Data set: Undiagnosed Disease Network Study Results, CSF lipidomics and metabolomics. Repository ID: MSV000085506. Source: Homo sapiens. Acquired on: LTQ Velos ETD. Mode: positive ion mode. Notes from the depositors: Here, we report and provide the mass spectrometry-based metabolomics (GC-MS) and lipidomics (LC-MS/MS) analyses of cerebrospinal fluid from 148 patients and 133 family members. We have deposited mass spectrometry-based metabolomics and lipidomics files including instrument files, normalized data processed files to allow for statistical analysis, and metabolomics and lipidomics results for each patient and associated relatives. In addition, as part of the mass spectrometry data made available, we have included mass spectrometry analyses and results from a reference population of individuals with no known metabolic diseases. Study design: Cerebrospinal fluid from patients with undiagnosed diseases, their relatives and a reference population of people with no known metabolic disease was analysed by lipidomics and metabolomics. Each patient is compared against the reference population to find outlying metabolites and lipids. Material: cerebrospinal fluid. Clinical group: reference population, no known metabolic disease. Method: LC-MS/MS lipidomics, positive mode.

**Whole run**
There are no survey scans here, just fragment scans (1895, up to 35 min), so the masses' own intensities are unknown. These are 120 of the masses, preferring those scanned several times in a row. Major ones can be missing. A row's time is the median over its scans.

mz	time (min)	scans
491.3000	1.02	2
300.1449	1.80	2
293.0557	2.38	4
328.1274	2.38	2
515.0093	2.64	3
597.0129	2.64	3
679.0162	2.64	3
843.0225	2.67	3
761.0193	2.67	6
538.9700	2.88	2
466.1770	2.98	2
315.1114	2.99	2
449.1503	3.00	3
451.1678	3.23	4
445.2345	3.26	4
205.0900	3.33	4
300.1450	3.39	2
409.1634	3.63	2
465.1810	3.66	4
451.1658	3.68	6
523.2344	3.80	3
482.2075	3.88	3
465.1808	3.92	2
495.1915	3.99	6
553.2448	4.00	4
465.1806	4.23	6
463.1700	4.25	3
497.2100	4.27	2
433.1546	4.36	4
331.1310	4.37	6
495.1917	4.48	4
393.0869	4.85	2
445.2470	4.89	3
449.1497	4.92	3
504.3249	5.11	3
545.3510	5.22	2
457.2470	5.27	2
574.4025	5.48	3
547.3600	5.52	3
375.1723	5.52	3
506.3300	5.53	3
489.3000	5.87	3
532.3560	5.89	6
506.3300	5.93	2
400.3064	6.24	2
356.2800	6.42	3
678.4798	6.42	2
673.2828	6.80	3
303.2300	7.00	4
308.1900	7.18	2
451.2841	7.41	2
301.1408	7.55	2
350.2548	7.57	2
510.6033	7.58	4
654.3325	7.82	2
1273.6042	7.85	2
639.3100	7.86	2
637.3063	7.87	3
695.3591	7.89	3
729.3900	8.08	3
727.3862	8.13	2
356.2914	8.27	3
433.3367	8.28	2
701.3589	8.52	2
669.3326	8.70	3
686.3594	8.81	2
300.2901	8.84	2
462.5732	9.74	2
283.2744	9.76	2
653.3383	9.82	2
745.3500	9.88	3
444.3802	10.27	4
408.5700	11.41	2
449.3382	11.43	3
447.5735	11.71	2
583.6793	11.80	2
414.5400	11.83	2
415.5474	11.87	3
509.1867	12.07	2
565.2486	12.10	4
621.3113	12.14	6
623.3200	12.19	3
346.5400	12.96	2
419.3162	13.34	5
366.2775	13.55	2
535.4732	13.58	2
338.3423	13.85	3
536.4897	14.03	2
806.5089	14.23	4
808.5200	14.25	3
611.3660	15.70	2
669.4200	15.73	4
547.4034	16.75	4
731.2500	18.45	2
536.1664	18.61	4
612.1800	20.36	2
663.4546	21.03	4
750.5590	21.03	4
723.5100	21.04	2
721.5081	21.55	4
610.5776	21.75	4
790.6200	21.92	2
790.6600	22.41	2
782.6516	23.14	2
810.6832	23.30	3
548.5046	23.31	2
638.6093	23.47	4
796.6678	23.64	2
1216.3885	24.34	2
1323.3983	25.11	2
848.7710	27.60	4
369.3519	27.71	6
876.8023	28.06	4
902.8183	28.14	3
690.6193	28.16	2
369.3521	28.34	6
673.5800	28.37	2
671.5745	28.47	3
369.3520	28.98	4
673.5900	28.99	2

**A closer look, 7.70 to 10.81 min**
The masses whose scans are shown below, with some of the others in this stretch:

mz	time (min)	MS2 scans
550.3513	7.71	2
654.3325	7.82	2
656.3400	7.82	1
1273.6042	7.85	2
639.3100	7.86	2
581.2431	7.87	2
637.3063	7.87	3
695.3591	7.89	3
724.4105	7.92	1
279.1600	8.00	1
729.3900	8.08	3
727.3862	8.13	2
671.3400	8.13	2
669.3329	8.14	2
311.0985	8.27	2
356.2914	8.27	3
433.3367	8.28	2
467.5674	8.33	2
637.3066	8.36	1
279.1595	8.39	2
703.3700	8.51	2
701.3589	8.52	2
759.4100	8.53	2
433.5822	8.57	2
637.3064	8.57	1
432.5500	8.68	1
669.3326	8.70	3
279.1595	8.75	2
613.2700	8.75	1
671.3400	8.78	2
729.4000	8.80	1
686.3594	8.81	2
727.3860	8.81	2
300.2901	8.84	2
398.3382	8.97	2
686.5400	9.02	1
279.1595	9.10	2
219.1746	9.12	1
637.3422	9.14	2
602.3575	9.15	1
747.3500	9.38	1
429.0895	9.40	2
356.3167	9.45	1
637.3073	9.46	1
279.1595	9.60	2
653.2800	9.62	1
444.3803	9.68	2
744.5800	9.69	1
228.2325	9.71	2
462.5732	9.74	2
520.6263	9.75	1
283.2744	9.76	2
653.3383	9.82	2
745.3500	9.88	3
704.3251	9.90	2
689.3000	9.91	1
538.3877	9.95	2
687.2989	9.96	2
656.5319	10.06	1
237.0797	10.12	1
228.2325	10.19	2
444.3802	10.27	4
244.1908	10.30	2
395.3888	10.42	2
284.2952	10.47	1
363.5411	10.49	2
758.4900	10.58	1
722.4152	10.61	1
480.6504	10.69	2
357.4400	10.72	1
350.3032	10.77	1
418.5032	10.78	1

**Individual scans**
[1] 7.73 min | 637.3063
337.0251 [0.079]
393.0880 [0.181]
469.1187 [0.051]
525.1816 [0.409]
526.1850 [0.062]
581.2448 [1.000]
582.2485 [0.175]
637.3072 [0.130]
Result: Precursor loses C4H8 to 581.2448. Assigned ions: 581.2448 C29H43O8P2+, 525.1816 C25H35O8P2+, 393.0880 C15H23O8P2+. Best ion formula, uncertain: C33H51O8P2+. Estimated probability 0.58.
Structure candidates for C33H50O8P2 [M+H]+, most likely first:
CC(C)(C)c1ccc(OP2(=O)OCC3(CO2)COP(=O)(Oc2ccc(C(C)(C)C)cc2C(C)(C)C)OC3)c(C(C)(C)C)c1, p=47%
other, p=53%

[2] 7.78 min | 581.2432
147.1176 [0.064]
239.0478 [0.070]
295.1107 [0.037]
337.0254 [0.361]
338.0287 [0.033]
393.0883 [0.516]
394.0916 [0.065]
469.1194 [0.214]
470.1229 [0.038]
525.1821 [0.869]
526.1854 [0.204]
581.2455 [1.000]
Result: Precursor loses C4H8 to 525.1821. Low-mass fragments fit 147.1176 C11H15+.

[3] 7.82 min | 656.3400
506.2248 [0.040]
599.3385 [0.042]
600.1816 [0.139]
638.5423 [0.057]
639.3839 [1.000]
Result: Best ion formula, uncertain: C33H54NO8P2+. The selected precursor is its M+2 isotope peak.

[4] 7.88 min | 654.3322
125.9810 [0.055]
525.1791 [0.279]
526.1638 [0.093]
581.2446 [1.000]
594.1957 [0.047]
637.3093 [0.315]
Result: Precursor loses NH3 to 637.3093. Fragments: 637.3093 C33H51O8P2+, 581.2446 C29H43O8P2+, 525.1791 C25H35O8P2+. Best ion formula, uncertain: C33H54NO8P2+. Estimated probability 0.58.
Structure candidates for C33H50O8P2 [M+NH4]+, most likely first:
CC(C)(C)c1ccc(OP2(=O)OCC3(CO2)COP(=O)(Oc2ccc(C(C)(C)C)cc2C(C)(C)C)OC3)c(C(C)(C)C)c1, p=33%
other, p=67%

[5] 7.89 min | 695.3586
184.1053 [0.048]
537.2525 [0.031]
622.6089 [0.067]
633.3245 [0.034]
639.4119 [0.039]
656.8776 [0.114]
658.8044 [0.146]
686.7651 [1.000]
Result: Best ion formula, uncertain: C35H57N2O8P2+. This ion alone may not settle the call. Much of the strong signal is not assigned to this ion.

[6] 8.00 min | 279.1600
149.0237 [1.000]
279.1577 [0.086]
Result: [M+H]+ of C16H22O4; a weak lead is Dibutyl phthalate, CCCCOC(=O)c1ccccc1C(=O)OCCCC or something close to it. Estimated probability 0.52. Likely class: Benzene and substituted derivatives.

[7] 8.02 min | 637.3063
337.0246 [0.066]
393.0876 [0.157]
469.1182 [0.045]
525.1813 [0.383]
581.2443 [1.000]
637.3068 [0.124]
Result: Precursor loses C4H8 to 581.2443. Best ion formula, uncertain: C33H51O8P2+. This ion alone may not settle the call. Estimated probability 0.61.

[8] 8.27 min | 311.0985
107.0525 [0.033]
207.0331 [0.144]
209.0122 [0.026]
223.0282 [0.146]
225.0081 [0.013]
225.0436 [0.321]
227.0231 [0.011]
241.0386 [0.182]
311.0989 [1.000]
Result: Reads as siloxane background ion. Estimated probability 0.95.

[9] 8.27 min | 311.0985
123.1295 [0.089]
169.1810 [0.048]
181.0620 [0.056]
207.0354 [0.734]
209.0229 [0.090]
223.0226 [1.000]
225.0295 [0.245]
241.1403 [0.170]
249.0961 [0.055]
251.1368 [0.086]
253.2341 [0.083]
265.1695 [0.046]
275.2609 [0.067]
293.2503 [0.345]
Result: Reads as siloxane background ion. This scan alone may not settle the call. Estimated probability 0.93.

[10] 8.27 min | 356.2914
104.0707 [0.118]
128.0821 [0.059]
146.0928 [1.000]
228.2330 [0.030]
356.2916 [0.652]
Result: Assigned product ions: 146.0928 C5H12N3O2+, 128.0821 C5H10N3O+, 104.0707 C4H10NO2+. C19H38N3O3+; most likely C19H37N3O3 as [M+H]+. No structure assigned. Estimated probability 0.98.
Structure candidates for C19H37N3O3 [M+H]+, most likely first:
CCCCCCCCCCCCCC(=O)NC(=N)N(C)CC(=O)OC (in silico), p=15%
other, p=85%

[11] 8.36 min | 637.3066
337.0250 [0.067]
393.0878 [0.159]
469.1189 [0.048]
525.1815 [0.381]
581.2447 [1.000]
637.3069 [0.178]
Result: Precursor loses C4H8 to 581.2447. Formula candidates: C29H49O15+ 0.51. If right, neutral C29H48O15, [M+H]+. Under C29H49O15+: assigned ions: 581.2447 C25H41O15+, 525.1815 C21H33O15+.

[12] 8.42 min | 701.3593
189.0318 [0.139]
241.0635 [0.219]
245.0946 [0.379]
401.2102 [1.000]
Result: Assigned ions: 401.2102 C20H34O6P+, 189.0318 C7H10O4P+. Best ion formula, uncertain: C35H59O10P2+. Estimated probability 0.75.

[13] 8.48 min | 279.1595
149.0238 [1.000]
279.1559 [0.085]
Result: [M+H]+ of C16H22O4; a weak lead is Dibutyl phthalate, CCCCOC(=O)c1ccccc1C(=O)OCCCC or something close to it. Estimated probability 0.51. Likely class: Benzene and substituted derivatives.

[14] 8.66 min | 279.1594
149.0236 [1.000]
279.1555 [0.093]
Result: C16H23O4+; most likely C16H22O4 as [M+H]+. No structure assigned. Estimated probability 0.98.

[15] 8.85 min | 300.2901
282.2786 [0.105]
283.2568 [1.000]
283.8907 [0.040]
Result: Precursor loses H2O to 282.2786. C18H38NO2+; most likely C18H37NO2 as [M+H]+. No structure assigned. Much of the strong signal is not assigned to this ion.

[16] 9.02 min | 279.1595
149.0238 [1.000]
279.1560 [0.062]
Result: C16H23O4+; most likely C16H22O4 as [M+H]+. No structure assigned. Estimated probability 0.98. Likely class: Benzene and substituted derivatives.

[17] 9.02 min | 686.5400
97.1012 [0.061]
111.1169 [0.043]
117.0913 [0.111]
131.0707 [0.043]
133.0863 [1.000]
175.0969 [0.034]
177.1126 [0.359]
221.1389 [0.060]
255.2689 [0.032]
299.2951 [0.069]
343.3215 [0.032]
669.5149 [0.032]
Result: Assigned product ions: 177.1126 C8H17O4+, 133.0863 C6H13O3+, 117.0913 C6H13O2+. [M+NH4]+ of C35H72O11; a weak lead is CCCCCCCCCCCCCCCOCCOCCOCCOCCOCCOCCOCCOCCOCCOCCO or something close to it. Estimated probability 0.52. Likely class: Organooxygen compounds.

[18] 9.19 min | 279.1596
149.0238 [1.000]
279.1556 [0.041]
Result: C16H23O4+; most likely C16H22O4 as [M+H]+. No structure assigned. Estimated probability 0.97. Likely class: Benzene and substituted derivatives.

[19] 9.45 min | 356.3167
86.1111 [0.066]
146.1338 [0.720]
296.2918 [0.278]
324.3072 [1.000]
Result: Best ion formula, uncertain: C21H42NO3+. This scan alone may not settle the call. Much of the strong signal is not assigned to this ion.

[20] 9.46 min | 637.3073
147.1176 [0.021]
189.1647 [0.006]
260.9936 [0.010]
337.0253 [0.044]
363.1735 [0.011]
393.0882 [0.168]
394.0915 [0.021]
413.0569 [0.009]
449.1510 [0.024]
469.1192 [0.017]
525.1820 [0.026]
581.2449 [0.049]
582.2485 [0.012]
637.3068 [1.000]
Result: Precursor loses C4H8 to 581.2449. Low-mass fragments fit 147.1176 C11H15+. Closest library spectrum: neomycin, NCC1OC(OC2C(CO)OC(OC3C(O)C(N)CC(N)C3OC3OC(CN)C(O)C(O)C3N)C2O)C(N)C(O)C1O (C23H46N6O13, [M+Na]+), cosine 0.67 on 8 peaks; too weak to name it.

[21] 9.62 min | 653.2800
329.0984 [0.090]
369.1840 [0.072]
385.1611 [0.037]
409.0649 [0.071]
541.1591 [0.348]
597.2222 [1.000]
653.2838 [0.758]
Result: Formula candidates: C36H40F3N2O6+ 0.29.

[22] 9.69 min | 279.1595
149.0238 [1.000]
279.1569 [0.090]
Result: C16H23O4+; most likely C16H22O4 as [M+H]+. No structure assigned. Estimated probability 0.96. Likely class: Benzene and substituted derivatives.
Structure candidates for C16H22O4 [M+H]+, most likely first:
Diisobutyl phthalate, CC(C)COC(=O)c1ccccc1C(=O)OCC(C)C, p=27%
Octyl hydrogen phthalate, CCCCCCCCOC(=O)c1ccccc1C(=O)O, p=6%
Dibutyl phthalate, CCCCOC(=O)c1ccccc1C(=O)OCCCC, p=6%
other, p=61%

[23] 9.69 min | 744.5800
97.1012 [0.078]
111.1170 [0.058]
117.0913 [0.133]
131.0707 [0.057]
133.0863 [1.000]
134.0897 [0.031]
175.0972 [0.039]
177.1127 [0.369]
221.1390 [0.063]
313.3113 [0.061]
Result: Assigned product ions: 177.1127 C8H17O4+, 133.0863 C6H13O3+. [M+NH4]+ of C38H78O12; a weak lead is CCCCCCCCCCCCCCCCOCCOCCOCCOCCOCCOCCOCCOCCOCCOCCOCCO or something close to it. Estimated probability 0.62. Likely class: Organooxygen compounds.

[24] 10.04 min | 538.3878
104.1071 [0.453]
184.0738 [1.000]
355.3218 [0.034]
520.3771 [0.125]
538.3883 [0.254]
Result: Fragments: 520.3771 C27H55NO6P+, 184.0738 C5H15NO4P+, 104.1071 C5H14NO+. Level 3: LPC 19:0 | C27H56NO7P | [M+H]+.

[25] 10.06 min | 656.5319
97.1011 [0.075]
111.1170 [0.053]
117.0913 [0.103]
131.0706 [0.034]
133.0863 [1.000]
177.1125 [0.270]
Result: Peaks explained: 117.0913 C6H13O2+, 111.1170 C8H15+, 97.1011 C7H13+. [M+NH4]+ of C34H70O10; a weak lead is CCCCCCCCCCCCCCCCOCCOCCOCCOCCOCCOCCOCCOCCOCCO or something close to it. Estimated probability 0.63. Likely class: Organooxygen compounds.

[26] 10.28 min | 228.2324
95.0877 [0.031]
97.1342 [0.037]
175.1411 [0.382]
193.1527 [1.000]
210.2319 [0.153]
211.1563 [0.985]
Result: Best ion formula, uncertain: C14H30NO+. This scan alone may not settle the call. Much of the strong signal is not assigned to this ion.

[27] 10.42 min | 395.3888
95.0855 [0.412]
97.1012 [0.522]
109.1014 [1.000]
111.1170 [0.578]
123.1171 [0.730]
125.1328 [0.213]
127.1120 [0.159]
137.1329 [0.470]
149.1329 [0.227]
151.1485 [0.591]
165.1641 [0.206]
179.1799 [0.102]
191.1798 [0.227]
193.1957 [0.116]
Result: Assigned ions: 151.1485 C11H19+, 123.1171 C9H15+, 109.1014 C8H13+. C26H51O2+; most likely C26H50O2 as [M+H]+. No structure assigned. Estimated probability 0.80.

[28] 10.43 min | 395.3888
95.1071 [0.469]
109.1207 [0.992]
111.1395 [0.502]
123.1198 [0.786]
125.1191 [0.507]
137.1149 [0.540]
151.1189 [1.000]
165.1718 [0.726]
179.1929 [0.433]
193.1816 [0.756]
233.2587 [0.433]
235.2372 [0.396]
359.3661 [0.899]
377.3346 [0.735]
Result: Precursor loses 2 H2O to 359.3661. The ion is C26H51O2+. This scan alone may not settle the call. Much of the strong signal is not assigned to this ion.

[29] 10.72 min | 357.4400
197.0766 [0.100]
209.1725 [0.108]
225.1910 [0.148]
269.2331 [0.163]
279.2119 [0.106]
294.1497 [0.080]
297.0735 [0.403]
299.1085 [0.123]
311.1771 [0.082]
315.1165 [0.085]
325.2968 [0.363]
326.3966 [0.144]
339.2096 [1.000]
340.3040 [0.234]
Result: Precursor loses CH5N to 326.3966.

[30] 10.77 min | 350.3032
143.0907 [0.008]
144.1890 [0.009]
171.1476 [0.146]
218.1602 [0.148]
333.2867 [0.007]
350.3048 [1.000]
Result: Best ion formula, uncertain: C20H41NNaO2+. This ion alone may not settle the call.

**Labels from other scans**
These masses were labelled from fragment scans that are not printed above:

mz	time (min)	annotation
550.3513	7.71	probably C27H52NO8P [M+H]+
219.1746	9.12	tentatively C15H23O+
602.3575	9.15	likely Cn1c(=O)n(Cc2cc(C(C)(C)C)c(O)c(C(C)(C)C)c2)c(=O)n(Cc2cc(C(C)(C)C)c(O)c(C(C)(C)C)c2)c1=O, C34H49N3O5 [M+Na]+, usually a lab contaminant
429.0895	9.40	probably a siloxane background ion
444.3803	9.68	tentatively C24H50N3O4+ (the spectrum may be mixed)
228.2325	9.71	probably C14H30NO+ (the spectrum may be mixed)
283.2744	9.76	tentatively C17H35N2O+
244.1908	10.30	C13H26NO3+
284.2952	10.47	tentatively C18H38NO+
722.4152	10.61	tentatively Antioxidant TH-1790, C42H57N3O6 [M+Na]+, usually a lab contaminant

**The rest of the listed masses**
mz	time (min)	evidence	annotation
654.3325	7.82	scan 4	tentatively C33H54NO8P2+
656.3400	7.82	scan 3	perhaps an isotope peak of C33H54NO8P2+
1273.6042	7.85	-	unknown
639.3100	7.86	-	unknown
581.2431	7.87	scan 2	unknown
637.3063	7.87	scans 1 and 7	tentatively C33H51O8P2+
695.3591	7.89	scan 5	tentatively C35H57N2O8P2+ (the spectrum may be mixed)
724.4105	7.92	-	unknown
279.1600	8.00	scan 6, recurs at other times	tentatively Dibutyl phthalate or an isomer, C16H22O4 [M+H]+, usually a lab contaminant (perhaps background, or a peak's tail)
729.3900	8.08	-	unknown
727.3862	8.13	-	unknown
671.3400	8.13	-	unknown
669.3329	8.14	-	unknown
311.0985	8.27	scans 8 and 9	probably a siloxane background ion
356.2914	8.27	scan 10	probably C19H37N3O3 [M+H]+
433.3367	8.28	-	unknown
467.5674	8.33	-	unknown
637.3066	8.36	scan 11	unknown
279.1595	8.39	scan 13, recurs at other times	tentatively Dibutyl phthalate or an isomer, C16H22O4 [M+H]+, usually a lab contaminant (perhaps background, or a peak's tail)
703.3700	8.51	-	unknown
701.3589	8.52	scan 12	tentatively C35H59O10P2+
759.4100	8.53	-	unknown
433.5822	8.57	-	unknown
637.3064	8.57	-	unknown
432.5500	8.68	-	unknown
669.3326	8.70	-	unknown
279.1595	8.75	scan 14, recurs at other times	probably C16H22O4 [M+H]+ (perhaps background, or a peak's tail)
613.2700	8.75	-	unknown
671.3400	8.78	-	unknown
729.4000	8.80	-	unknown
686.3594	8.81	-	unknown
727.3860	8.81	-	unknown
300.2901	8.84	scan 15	probably C18H37NO2 [M+H]+ (the spectrum may be mixed)
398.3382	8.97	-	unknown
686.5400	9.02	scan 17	tentatively CCCCCCCCCCCCCCCOCCOCCOCCOCCOCCOCCOCCOCCOCCOCCO or an isomer, C35H72O11 [M+NH4]+, usually a lab contaminant
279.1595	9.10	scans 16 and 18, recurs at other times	probably C16H22O4 [M+H]+ (perhaps background, or a peak's tail)
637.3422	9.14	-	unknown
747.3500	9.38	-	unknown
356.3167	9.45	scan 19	tentatively C21H42NO3+ (the spectrum may be mixed)
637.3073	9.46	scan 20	unknown
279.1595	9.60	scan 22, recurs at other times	probably C16H22O4 [M+H]+ (perhaps background, or a peak's tail)
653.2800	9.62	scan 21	unknown
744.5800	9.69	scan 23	tentatively CCCCCCCCCCCCCCCCOCCOCCOCCOCCOCCOCCOCCOCCOCCOCCOCCO or an isomer, C38H78O12 [M+NH4]+, usually a lab contaminant
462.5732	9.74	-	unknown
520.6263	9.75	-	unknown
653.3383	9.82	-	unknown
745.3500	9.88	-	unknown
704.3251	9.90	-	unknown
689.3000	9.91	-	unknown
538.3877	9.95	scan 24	LPC 19:0, C27H56NO7P [M+H]+
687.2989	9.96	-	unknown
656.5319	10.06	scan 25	tentatively CCCCCCCCCCCCCCCCOCCOCCOCCOCCOCCOCCOCCOCCOCCO or an isomer, C34H70O10 [M+NH4]+, usually a lab contaminant
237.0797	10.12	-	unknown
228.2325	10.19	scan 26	tentatively C14H30NO+ (the spectrum may be mixed)
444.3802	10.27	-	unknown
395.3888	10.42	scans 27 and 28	probably C26H50O2 [M+H]+
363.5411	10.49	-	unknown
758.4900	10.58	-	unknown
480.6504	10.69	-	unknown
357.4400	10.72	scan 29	unknown
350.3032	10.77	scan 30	tentatively C20H41NNaO2+
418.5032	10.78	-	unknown